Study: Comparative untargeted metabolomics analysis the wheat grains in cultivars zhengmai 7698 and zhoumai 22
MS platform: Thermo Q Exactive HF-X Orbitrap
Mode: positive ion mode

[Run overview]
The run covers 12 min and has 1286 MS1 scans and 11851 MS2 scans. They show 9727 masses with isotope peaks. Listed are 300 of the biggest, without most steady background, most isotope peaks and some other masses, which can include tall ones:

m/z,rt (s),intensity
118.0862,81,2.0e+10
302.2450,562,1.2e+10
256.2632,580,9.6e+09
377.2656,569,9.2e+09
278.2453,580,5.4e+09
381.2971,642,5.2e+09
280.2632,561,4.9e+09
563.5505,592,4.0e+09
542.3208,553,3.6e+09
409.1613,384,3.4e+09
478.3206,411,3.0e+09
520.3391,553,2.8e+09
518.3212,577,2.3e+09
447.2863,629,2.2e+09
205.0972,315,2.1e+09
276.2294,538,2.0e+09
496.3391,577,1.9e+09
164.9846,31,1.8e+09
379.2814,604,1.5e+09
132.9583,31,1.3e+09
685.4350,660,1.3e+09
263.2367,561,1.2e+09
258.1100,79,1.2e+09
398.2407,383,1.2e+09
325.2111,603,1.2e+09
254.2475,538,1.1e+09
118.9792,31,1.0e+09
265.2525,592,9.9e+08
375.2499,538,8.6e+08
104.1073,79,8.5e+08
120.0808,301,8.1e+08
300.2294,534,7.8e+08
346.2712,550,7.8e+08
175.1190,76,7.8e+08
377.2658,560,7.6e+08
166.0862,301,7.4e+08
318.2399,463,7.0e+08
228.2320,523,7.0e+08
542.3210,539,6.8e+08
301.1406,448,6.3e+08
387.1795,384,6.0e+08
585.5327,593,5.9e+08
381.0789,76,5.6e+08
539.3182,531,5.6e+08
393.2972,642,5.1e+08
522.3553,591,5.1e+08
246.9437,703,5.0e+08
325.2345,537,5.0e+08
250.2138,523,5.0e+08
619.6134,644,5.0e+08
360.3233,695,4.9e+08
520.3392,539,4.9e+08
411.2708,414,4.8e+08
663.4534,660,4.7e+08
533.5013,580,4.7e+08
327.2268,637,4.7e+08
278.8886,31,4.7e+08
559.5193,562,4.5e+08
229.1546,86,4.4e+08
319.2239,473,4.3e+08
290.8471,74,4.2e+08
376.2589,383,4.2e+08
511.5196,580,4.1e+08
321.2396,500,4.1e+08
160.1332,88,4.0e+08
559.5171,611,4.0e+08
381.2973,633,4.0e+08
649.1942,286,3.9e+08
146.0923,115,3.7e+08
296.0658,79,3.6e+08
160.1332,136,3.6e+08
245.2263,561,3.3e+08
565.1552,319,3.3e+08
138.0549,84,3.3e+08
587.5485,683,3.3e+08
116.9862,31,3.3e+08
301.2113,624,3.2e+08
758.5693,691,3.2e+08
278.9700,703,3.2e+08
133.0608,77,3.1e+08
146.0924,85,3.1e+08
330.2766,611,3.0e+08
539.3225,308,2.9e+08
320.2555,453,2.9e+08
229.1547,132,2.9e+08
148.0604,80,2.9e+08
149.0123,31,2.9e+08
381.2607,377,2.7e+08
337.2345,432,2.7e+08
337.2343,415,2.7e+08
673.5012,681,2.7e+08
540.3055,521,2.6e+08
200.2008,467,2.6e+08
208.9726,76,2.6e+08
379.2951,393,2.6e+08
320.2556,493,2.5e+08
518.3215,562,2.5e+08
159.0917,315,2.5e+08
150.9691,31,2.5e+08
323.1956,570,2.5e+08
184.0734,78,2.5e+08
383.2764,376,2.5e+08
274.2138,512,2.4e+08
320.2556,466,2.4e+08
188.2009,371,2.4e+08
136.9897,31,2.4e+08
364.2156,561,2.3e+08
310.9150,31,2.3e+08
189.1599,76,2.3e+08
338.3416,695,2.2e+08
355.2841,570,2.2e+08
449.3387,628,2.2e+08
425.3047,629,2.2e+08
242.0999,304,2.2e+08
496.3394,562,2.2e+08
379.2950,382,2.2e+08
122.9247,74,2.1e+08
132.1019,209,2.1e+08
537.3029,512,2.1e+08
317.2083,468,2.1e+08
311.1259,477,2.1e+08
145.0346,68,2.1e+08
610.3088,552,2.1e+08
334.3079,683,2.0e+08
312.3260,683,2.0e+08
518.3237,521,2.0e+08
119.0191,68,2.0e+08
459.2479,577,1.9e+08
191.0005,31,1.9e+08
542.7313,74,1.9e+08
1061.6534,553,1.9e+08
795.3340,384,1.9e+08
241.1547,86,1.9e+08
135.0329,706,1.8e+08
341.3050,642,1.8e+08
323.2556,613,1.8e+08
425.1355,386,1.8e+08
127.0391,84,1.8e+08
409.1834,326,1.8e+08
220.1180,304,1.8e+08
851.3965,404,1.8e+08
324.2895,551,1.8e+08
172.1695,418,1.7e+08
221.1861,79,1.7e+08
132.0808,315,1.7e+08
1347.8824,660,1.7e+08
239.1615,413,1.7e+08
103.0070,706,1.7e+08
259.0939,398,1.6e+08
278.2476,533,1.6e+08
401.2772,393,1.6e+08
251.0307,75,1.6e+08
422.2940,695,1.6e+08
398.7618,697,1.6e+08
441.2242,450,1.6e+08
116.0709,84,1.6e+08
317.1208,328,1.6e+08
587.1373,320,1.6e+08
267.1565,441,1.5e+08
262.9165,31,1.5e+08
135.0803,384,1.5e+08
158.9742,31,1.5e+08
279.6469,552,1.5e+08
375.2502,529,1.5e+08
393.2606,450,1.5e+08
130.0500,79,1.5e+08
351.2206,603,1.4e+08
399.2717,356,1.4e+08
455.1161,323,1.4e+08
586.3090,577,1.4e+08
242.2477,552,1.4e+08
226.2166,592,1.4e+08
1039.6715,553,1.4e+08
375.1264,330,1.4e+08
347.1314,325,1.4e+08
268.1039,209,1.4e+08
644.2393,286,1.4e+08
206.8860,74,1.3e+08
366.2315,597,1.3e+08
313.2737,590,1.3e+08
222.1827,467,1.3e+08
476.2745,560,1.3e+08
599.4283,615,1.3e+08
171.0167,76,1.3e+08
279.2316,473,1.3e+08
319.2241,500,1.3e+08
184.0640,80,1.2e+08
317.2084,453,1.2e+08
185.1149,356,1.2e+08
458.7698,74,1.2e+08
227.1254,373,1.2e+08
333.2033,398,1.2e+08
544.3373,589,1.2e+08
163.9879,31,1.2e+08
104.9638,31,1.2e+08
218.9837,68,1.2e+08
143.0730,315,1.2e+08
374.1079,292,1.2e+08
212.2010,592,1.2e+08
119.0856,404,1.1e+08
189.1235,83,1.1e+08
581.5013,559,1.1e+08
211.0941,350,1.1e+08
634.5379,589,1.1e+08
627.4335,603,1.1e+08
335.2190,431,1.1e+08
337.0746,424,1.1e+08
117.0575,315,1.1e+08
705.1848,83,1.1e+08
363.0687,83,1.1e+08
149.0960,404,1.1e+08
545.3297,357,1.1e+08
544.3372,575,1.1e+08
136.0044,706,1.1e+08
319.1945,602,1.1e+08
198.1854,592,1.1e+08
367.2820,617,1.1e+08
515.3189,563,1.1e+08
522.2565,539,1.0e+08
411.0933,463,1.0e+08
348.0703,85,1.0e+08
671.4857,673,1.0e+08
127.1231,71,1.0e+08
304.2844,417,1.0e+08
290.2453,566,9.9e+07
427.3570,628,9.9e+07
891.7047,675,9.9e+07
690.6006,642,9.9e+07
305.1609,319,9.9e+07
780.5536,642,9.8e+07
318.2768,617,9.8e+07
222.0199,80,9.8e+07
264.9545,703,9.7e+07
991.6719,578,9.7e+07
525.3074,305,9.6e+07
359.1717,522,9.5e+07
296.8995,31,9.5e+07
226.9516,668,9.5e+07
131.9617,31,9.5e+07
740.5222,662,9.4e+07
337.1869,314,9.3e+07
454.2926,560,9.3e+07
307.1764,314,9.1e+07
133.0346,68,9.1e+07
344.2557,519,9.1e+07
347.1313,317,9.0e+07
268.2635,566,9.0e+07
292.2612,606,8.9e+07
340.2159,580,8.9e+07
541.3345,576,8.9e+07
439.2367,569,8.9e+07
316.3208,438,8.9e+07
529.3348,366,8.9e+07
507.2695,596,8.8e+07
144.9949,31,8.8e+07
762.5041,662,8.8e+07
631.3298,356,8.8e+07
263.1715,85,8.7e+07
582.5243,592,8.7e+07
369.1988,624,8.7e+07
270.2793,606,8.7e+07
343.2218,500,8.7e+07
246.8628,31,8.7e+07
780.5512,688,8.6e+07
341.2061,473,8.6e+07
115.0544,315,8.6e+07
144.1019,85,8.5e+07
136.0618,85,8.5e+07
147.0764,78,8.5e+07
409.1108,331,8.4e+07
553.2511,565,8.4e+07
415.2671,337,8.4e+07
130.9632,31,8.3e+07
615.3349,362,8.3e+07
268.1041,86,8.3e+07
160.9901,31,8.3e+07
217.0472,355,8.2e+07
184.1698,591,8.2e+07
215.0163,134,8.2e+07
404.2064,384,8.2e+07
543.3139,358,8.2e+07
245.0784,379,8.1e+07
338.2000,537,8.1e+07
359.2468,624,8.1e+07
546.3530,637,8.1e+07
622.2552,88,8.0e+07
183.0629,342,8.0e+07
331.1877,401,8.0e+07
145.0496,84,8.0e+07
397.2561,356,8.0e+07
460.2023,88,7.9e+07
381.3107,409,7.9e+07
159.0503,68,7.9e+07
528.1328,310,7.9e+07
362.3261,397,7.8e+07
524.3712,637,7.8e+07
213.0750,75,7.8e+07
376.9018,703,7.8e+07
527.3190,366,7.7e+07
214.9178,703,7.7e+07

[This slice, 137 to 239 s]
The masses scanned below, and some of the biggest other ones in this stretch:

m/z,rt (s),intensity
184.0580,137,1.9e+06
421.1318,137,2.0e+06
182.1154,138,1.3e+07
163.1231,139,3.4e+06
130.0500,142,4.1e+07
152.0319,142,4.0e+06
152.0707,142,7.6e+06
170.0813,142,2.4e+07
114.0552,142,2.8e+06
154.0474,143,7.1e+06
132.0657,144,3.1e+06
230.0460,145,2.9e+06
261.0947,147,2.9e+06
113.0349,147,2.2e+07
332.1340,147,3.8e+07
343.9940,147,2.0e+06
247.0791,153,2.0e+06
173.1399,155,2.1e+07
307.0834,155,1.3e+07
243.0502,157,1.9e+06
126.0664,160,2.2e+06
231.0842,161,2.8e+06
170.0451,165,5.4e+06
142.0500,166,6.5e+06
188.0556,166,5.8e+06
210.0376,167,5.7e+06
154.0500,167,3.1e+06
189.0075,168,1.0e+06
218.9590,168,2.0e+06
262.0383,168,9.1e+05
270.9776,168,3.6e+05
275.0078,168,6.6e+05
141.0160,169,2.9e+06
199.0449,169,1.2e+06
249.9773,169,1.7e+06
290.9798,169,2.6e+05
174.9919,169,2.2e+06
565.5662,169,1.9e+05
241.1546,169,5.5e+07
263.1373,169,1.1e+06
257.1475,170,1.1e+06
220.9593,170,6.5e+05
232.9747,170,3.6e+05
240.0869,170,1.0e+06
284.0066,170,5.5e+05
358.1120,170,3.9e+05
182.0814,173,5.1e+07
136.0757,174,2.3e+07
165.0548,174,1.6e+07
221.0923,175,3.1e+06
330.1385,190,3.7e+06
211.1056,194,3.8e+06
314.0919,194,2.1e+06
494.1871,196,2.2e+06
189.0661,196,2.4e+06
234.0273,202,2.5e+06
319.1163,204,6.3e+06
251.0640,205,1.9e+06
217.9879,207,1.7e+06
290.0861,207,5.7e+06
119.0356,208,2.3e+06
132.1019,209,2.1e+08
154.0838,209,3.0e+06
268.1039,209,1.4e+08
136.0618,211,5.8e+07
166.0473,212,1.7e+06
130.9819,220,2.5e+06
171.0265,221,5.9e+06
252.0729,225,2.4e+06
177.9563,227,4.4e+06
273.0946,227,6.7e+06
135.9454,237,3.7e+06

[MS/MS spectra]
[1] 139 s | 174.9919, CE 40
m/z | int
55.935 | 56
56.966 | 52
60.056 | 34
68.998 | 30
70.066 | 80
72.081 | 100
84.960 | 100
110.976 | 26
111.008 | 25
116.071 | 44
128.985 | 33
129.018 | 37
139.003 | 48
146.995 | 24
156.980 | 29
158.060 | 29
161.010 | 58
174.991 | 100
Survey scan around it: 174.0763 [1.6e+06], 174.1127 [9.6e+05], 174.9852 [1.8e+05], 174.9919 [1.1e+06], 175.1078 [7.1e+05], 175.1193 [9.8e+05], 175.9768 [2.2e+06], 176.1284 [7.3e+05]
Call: Likely inorganic or metal-containing ion. A better scan would help confirm this. The spectrum may be mixed.

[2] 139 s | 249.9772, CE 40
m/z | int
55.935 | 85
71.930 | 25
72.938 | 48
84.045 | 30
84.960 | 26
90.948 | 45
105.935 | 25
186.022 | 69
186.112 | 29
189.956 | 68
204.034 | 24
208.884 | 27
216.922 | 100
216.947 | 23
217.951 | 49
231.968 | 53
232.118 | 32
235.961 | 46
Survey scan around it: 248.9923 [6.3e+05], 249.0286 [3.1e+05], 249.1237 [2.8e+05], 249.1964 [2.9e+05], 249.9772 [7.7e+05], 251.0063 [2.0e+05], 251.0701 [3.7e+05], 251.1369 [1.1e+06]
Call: Likely inorganic or metal-containing ion.

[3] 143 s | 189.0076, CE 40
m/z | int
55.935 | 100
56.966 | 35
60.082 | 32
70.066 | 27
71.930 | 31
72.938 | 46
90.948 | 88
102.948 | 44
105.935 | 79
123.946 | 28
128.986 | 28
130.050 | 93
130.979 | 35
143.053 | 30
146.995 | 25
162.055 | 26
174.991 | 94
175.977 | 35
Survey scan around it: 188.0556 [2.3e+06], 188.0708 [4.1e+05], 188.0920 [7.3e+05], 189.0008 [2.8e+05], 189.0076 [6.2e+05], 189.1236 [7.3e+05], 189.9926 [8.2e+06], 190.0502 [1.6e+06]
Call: Likely inorganic or metal-containing ion. The spectrum may be mixed.

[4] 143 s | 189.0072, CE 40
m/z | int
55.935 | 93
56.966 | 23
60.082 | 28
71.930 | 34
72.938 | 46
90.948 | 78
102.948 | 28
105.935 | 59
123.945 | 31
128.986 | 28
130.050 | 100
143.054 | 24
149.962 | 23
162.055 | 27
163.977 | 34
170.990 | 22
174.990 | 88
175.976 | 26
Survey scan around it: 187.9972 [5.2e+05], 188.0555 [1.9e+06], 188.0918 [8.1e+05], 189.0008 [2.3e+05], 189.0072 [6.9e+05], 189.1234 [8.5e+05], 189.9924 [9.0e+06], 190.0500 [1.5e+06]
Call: Likely inorganic or metal-containing ion. The spectrum may be mixed.

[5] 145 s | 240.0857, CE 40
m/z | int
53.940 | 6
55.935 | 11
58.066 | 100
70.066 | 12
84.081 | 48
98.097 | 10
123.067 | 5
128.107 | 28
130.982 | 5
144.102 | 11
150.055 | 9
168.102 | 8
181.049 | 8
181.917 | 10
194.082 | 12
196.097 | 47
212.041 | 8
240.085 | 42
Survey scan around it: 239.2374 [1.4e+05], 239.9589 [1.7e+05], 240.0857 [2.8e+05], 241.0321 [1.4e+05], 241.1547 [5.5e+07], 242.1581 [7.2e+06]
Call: Precursor loses CO2 to 196.097, CH2O2 to 194.082. Small ions: 128.107 C7H14NO+, 98.097 C6H12N+, 84.081 C5H10N+, 70.066 C4H8N+, 58.066 C3H8N+.

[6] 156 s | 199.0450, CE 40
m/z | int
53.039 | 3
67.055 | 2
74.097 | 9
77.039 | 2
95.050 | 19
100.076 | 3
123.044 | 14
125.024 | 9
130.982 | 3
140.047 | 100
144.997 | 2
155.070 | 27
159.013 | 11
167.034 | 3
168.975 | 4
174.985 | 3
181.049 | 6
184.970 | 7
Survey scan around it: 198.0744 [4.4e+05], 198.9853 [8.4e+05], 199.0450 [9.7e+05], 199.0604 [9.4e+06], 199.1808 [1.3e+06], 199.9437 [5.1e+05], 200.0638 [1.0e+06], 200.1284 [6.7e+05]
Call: Unassigned. The spectrum may be mixed.

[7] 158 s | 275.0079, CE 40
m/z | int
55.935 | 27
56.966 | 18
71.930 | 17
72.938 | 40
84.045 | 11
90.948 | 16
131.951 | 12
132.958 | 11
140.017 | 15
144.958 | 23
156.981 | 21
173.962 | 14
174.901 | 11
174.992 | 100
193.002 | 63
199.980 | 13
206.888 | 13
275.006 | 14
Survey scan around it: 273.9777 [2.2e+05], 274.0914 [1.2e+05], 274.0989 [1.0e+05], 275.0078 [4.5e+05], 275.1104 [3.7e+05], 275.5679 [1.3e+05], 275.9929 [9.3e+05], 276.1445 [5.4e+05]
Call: Likely inorganic or metal-containing ion. The spectrum may be mixed.

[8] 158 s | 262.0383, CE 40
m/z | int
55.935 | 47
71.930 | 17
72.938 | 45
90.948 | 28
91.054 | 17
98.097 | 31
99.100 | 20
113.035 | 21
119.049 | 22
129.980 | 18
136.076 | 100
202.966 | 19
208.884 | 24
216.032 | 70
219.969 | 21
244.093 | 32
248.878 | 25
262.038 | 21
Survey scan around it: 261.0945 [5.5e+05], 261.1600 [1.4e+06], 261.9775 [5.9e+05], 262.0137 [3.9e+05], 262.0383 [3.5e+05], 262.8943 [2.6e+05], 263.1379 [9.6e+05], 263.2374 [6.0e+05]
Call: Tentatively tyrosine O-sulfate, NC(Cc1ccc(OS(=O)(=O)O)cc1)C(=O)O (C9H11NO6S, [M+H]+). The spectrum may be mixed.

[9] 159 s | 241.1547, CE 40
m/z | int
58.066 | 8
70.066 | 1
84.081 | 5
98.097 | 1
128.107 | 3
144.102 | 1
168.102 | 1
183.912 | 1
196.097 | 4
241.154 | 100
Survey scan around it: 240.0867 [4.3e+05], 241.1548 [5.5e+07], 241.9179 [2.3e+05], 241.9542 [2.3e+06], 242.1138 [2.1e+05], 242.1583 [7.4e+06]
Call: Ion formula C12H21N2O3+; adduct and structure open.
Peak assignments:
241.154 C12H21N2O3+ (precursor)
196.097 C10H14NO3+ loss of C2H7N
168.102 C9H14NO2+ loss of C3H7NO
144.102 C7H14NO2+ loss of C5H7NO
128.107 C7H14NO+ loss of C5H7NO2
98.097 C6H12N+ loss of C6H9NO3
84.081 C5H10N+ loss of C7H11NO3
70.066 C4H8N+ loss of C8H13NO3
58.066 C3H8N+ loss of C9H13NO3

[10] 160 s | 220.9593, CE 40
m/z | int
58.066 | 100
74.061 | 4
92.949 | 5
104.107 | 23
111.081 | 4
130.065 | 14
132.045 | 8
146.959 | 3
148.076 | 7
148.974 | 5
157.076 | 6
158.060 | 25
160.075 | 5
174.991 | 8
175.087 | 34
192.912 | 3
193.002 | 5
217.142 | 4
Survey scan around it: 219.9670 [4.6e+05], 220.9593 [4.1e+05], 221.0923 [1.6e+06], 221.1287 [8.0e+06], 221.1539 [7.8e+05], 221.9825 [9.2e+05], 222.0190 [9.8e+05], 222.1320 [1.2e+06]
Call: No annotation. The spectrum may be mixed.

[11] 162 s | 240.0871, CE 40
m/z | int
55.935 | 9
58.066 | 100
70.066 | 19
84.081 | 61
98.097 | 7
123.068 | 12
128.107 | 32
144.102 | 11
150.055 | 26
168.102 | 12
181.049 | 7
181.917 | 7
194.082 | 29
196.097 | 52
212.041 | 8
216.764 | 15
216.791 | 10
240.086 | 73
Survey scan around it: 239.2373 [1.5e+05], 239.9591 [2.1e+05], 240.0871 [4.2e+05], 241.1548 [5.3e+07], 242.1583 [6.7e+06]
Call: Tentative composition C11H14NO5+.
Peak assignments:
240.086 C11H14NO5+ (precursor)
196.097 C10H14NO3+ loss of CO2
194.082 C10H12NO3+ loss of CH2O2
181.049 C9H9O4+ loss of C2H5NO
168.102 C9H14NO2+ loss of C2O3
150.055 C8H8NO2+ loss of C3H6O3
123.068 C7H9NO+•
84.081 C5H10N+ loss of C6H4O5
70.066 C4H8N+ loss of C7H6O5
58.066 C3H8N+ loss of C8H6O5

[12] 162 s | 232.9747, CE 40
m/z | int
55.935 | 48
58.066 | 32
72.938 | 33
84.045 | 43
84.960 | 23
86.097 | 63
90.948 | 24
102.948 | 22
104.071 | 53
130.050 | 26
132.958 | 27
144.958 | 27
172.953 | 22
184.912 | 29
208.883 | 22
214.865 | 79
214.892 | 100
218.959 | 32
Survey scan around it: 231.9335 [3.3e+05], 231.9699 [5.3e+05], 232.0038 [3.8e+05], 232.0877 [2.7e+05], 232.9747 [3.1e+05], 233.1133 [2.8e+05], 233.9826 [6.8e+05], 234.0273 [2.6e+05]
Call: No confident match or formula. The spectrum may be mixed.

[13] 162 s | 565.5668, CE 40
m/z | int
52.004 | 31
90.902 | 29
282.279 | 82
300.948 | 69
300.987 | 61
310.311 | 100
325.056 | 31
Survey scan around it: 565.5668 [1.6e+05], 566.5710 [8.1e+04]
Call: Tentative composition C36H73N2O2+. Some main peaks are unassigned, so the spectrum may be mixed.

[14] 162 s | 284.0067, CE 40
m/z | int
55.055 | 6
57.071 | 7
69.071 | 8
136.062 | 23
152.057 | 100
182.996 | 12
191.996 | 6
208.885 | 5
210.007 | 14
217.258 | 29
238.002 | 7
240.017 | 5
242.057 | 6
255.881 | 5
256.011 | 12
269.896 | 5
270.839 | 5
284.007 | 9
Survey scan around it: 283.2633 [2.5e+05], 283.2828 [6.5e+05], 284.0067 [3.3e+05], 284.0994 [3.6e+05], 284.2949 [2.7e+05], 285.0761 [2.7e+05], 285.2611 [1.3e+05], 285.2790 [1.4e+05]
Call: Small ions: 69.071 C5H9+, 55.055 C4H7+. The spectrum may be mixed.

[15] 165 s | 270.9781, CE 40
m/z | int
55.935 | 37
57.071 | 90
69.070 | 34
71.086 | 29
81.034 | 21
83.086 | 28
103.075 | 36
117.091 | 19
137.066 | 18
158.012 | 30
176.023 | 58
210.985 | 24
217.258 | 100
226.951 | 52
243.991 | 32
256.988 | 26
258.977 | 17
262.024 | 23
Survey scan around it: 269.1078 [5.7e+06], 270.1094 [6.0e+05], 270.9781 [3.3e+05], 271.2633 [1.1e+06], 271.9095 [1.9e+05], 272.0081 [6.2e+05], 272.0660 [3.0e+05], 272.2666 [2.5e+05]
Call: Small ions: 69.070 C5H9+, 57.071 C4H9+. The spectrum may be mixed.

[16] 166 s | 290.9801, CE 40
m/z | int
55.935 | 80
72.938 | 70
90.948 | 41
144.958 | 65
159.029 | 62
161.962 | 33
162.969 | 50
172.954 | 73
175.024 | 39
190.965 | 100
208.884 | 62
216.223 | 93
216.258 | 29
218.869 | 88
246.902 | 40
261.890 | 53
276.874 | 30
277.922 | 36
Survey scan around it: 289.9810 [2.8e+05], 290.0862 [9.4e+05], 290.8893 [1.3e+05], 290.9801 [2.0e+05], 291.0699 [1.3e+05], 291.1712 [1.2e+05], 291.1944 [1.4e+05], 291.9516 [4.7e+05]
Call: Likely inorganic or metal-containing ion. The spectrum may be mixed.

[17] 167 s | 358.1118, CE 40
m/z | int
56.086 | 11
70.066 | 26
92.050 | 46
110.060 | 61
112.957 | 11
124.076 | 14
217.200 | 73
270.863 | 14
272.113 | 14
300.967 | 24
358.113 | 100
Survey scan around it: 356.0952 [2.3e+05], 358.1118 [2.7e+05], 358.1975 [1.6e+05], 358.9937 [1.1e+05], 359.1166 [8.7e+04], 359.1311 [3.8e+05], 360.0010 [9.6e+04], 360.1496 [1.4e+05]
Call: Precursor loses C3H2O3 to 272.113. Small ions: 110.060 C6H8NO+, 92.050 C6H6N+, 70.066 C4H8N+.

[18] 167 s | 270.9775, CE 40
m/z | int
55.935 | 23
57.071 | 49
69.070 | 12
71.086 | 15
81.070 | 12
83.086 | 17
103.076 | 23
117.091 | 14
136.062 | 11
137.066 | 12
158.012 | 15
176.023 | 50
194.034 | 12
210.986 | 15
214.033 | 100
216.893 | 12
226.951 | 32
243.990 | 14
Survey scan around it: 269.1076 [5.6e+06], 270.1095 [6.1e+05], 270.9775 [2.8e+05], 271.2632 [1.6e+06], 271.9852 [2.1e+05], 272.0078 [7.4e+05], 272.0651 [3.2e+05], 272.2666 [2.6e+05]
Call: Small ions: 69.070 C5H9+, 57.071 C4H9+. The spectrum may be mixed.

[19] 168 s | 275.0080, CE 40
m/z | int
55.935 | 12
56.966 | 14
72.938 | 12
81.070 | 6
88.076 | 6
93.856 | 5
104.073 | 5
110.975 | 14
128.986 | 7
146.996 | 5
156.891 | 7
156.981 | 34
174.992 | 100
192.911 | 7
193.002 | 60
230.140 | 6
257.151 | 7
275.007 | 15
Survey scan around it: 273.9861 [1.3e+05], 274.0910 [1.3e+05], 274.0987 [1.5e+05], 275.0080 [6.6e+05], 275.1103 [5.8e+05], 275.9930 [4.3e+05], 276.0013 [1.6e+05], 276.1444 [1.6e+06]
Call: Likely metal adduct ion. The spectrum may be mixed.

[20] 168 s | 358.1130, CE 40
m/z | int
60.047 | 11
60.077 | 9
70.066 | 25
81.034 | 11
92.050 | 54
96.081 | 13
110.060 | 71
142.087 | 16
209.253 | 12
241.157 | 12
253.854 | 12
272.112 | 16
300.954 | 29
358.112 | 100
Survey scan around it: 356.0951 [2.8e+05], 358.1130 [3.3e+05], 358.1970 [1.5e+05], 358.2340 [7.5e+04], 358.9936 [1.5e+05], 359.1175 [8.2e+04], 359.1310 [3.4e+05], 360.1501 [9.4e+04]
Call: Tentatively Nc1ccc(OC2OC(COC(=O)CC(=O)O)C(O)C(O)C2O)cc1 or a related isomer (C15H19NO9, [M+H]+).
Peak assignments:
358.112 C15H20NO9+ (precursor)
142.087 C7H12NO2+
110.060 C6H8NO+
96.081 C6H10N+
92.050 C6H6N+
81.034 C5H5O+
70.066 C4H8N+

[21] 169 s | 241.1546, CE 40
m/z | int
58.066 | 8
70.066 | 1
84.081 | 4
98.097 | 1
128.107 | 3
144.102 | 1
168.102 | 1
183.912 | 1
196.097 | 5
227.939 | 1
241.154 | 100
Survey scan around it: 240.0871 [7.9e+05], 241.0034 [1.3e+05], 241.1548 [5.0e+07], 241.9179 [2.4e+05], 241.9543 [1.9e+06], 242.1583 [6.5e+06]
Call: Ion formula C12H21N2O3+; adduct and structure open.
Peak assignments:
241.154 C12H21N2O3+ (precursor)
196.097 C10H14NO3+ loss of C2H7N
168.102 C9H14NO2+ loss of C3H7NO
144.102 C7H14NO2+ loss of C5H7NO
128.107 C7H14NO+ loss of C5H7NO2
98.097 C6H12N+ loss of C6H9NO3
84.081 C5H10N+ loss of C7H11NO3
70.066 C4H8N+ loss of C8H13NO3
58.066 C3H8N+ loss of C9H13NO3

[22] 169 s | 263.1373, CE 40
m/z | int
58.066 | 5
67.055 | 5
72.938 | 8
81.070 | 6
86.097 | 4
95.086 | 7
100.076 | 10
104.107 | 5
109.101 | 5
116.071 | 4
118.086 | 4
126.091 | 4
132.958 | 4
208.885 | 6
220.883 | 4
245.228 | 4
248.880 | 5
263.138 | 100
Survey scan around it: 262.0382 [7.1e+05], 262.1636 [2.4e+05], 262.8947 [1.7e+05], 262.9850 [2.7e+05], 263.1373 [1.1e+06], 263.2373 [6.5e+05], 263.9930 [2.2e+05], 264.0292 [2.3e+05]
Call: Ion formula C12H20N2NaO3+; adduct and structure open. This ion alone may not settle the call.
Peak assignments:
263.138 C12H20N2NaO3+ (precursor)
126.091 C7H12NO+ loss of C5H8NNaO2
118.086 C5H12NO2+ loss of C7H8NNaO
116.071 C5H10NO2+ loss of C7H10NNaO
109.101 C8H13+ loss of C4H7N2NaO3
104.107 C5H14NO+ loss of C7H6NNaO2
100.076 C5H10NO+ loss of C7H10NNaO2
95.086 C7H11+ loss of C5H9N2NaO3
86.097 C5H12N+ loss of C7H8NNaO3
81.070 C6H9+ loss of C6H11N2NaO3
67.055 C5H7+ loss of C7H13N2NaO3
58.066 C3H8N+

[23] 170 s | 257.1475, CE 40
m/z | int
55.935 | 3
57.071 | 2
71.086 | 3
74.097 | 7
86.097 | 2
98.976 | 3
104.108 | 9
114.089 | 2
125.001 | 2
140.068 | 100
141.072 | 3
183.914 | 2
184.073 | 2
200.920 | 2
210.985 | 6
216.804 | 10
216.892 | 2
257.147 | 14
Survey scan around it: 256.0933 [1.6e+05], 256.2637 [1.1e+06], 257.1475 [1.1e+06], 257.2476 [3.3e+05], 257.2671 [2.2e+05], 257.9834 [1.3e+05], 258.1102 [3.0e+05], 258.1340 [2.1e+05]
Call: Ion formula C10H22N2NaO4+; adduct and structure open.
Peak assignments:
257.147 C10H22N2NaO4+ (precursor)
140.068 C5H11NNaO2+ loss of C5H11NO2
104.108 C5H14NO+ loss of C5H8NNaO3
74.097 C4H12N+ loss of C6H10NNaO4

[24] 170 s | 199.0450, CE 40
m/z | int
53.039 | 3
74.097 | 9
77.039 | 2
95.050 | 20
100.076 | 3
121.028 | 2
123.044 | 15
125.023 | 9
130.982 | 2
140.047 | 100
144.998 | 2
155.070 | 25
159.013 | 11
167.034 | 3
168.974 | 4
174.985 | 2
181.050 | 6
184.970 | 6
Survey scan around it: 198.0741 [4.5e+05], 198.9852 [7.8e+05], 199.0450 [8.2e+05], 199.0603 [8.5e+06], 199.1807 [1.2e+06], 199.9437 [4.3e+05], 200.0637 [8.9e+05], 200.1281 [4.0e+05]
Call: Unassigned. The spectrum may be mixed.

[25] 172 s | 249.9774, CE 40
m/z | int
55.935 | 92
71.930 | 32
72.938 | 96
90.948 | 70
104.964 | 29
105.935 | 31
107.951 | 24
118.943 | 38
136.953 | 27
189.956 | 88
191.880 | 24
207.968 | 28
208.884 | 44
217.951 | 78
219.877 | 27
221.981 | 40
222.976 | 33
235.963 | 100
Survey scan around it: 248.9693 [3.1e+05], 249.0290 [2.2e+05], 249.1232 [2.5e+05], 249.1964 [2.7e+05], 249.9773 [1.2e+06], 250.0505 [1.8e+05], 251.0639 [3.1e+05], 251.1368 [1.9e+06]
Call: Likely inorganic or metal-containing ion.

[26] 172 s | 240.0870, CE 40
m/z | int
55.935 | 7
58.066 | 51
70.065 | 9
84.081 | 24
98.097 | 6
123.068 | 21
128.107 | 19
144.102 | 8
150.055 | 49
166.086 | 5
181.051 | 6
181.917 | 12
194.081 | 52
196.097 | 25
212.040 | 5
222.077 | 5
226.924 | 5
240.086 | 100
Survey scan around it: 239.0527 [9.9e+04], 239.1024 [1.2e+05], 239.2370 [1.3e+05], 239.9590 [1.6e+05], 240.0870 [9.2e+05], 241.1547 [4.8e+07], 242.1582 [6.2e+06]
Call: Tentative composition C11H14NO5+.
Peak assignments:
240.086 C11H14NO5+ (precursor)
222.077 C11H12NO4+ loss of H2O
196.097 C10H14NO3+ loss of CO2
194.081 C10H12NO3+ loss of CH2O2
181.051 C9H9O4+ loss of C2H5NO
166.086 C9H12NO2+ loss of C2H2O3
150.055 C8H8NO2+ loss of C3H6O3
123.068 C7H9NO+•
84.081 C5H10N+ loss of C6H4O5
70.065 C4H8N+ loss of C7H6O5
58.066 C3H8N+ loss of C8H6O5

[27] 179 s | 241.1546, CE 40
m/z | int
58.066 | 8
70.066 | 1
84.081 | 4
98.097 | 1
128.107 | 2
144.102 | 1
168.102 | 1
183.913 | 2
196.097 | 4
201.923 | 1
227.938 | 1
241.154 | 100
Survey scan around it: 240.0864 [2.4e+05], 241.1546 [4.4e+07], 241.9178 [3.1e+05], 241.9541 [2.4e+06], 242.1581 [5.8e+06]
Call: Ion formula C12H21N2O3+; adduct and structure open.
Peak assignments:
241.154 C12H21N2O3+ (precursor)
196.097 C10H14NO3+ loss of C2H7N
168.102 C9H14NO2+ loss of C3H7NO
144.102 C7H14NO2+ loss of C5H7NO
128.107 C7H14NO+ loss of C5H7NO2
98.097 C6H12N+ loss of C6H9NO3
84.081 C5H10N+ loss of C7H11NO3
70.066 C4H8N+ loss of C8H13NO3
58.066 C3H8N+ loss of C9H13NO3

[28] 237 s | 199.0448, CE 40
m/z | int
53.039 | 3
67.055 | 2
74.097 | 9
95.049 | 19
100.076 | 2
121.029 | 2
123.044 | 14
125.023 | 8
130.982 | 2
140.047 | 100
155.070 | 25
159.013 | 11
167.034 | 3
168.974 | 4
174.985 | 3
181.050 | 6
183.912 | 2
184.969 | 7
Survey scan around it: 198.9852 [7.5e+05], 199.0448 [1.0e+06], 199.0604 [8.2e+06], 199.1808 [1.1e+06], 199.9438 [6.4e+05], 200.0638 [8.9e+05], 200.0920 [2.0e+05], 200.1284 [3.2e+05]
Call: Not annotated. The spectrum may be mixed.

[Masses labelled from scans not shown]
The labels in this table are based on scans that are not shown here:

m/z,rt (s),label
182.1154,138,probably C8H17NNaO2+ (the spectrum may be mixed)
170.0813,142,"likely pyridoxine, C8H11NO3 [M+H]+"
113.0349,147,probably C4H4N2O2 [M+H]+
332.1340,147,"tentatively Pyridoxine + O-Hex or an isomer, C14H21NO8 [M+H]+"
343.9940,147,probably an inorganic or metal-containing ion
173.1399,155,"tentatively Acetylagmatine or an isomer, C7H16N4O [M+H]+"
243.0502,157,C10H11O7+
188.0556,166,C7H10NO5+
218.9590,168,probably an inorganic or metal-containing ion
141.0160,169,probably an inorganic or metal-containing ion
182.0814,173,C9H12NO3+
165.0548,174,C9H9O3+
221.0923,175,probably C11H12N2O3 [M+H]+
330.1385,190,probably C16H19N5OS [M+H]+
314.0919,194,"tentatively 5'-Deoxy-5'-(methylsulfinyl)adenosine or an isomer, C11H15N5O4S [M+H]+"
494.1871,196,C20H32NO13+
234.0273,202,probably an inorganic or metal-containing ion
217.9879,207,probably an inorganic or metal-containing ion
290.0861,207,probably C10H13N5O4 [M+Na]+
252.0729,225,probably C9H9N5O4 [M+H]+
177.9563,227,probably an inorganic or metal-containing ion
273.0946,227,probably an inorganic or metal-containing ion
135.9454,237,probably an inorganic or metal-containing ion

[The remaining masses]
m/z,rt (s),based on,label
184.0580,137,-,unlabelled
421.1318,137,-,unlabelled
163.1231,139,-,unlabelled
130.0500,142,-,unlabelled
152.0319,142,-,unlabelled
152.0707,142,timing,probably [M+H-H2O]+ of the molecule that gives 170.0813 (likely pyridoxine)
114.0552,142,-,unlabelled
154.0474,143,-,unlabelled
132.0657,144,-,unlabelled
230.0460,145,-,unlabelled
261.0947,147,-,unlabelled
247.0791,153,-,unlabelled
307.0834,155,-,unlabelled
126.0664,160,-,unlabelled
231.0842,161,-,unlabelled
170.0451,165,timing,probably [M+H-H2O]+ of the molecule that gives 188.0556 (C7H9NO5)
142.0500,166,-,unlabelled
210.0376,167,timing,probably [M+Na]+ of the molecule that gives 188.0556 (C7H9NO5)
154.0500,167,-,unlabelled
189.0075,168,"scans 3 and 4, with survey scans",probably an isotope peak of 187.0085
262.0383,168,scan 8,"tentatively tyrosine O-sulfate, C9H11NO6S [M+H]+ (the spectrum may be mixed)"
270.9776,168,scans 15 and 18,unlabelled
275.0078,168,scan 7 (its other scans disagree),probably an inorganic or metal-containing ion
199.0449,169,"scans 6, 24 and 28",unlabelled
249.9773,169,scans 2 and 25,probably an inorganic or metal-containing ion
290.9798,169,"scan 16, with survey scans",probably an isotope peak of 287.9804
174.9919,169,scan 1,probably an inorganic or metal-containing ion
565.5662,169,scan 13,tentatively C36H73N2O2+ (the spectrum may be mixed)
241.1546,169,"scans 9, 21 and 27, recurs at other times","C12H21N2O3+ (perhaps background, or a peak's tail)"
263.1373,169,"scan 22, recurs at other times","probably C12H20N2NaO3+ (perhaps background, or a peak's tail)"
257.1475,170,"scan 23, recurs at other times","C10H22N2NaO4+ (perhaps background, or a peak's tail)"
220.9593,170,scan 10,unlabelled
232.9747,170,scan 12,unlabelled
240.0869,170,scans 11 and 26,tentatively C11H14NO5+
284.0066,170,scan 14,unlabelled
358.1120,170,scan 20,"tentatively Nc1ccc(OC2OC(COC(=O)CC(=O)O)C(O)C(O)C2O)cc1 or an isomer, C15H19NO9 [M+H]+"
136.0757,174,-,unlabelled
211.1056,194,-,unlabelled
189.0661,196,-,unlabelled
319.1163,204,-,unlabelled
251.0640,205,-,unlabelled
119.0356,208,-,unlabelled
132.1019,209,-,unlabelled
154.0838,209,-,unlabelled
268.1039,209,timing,probably [M+H]+ of the molecule that gives 290.0861 (C10H13N5O4)
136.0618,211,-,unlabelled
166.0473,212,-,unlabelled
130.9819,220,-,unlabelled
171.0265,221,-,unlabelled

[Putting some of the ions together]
- At 142 s, 2 masses probably come from one molecule, likely pyridoxine (C8H11NO3): 170.0813 [M+H]+ and 152.0707 [M+H-H2O]+.
- At 166 s, 3 masses probably come from one molecule, C7H9NO5: 188.0556 [M+H]+, 210.0376 [M+Na]+ and 170.0451 [M+H-H2O]+.
- At 207 s, 2 masses probably come from one molecule, C10H13N5O4: 290.0861 [M+Na]+ and 268.1039 [M+H]+.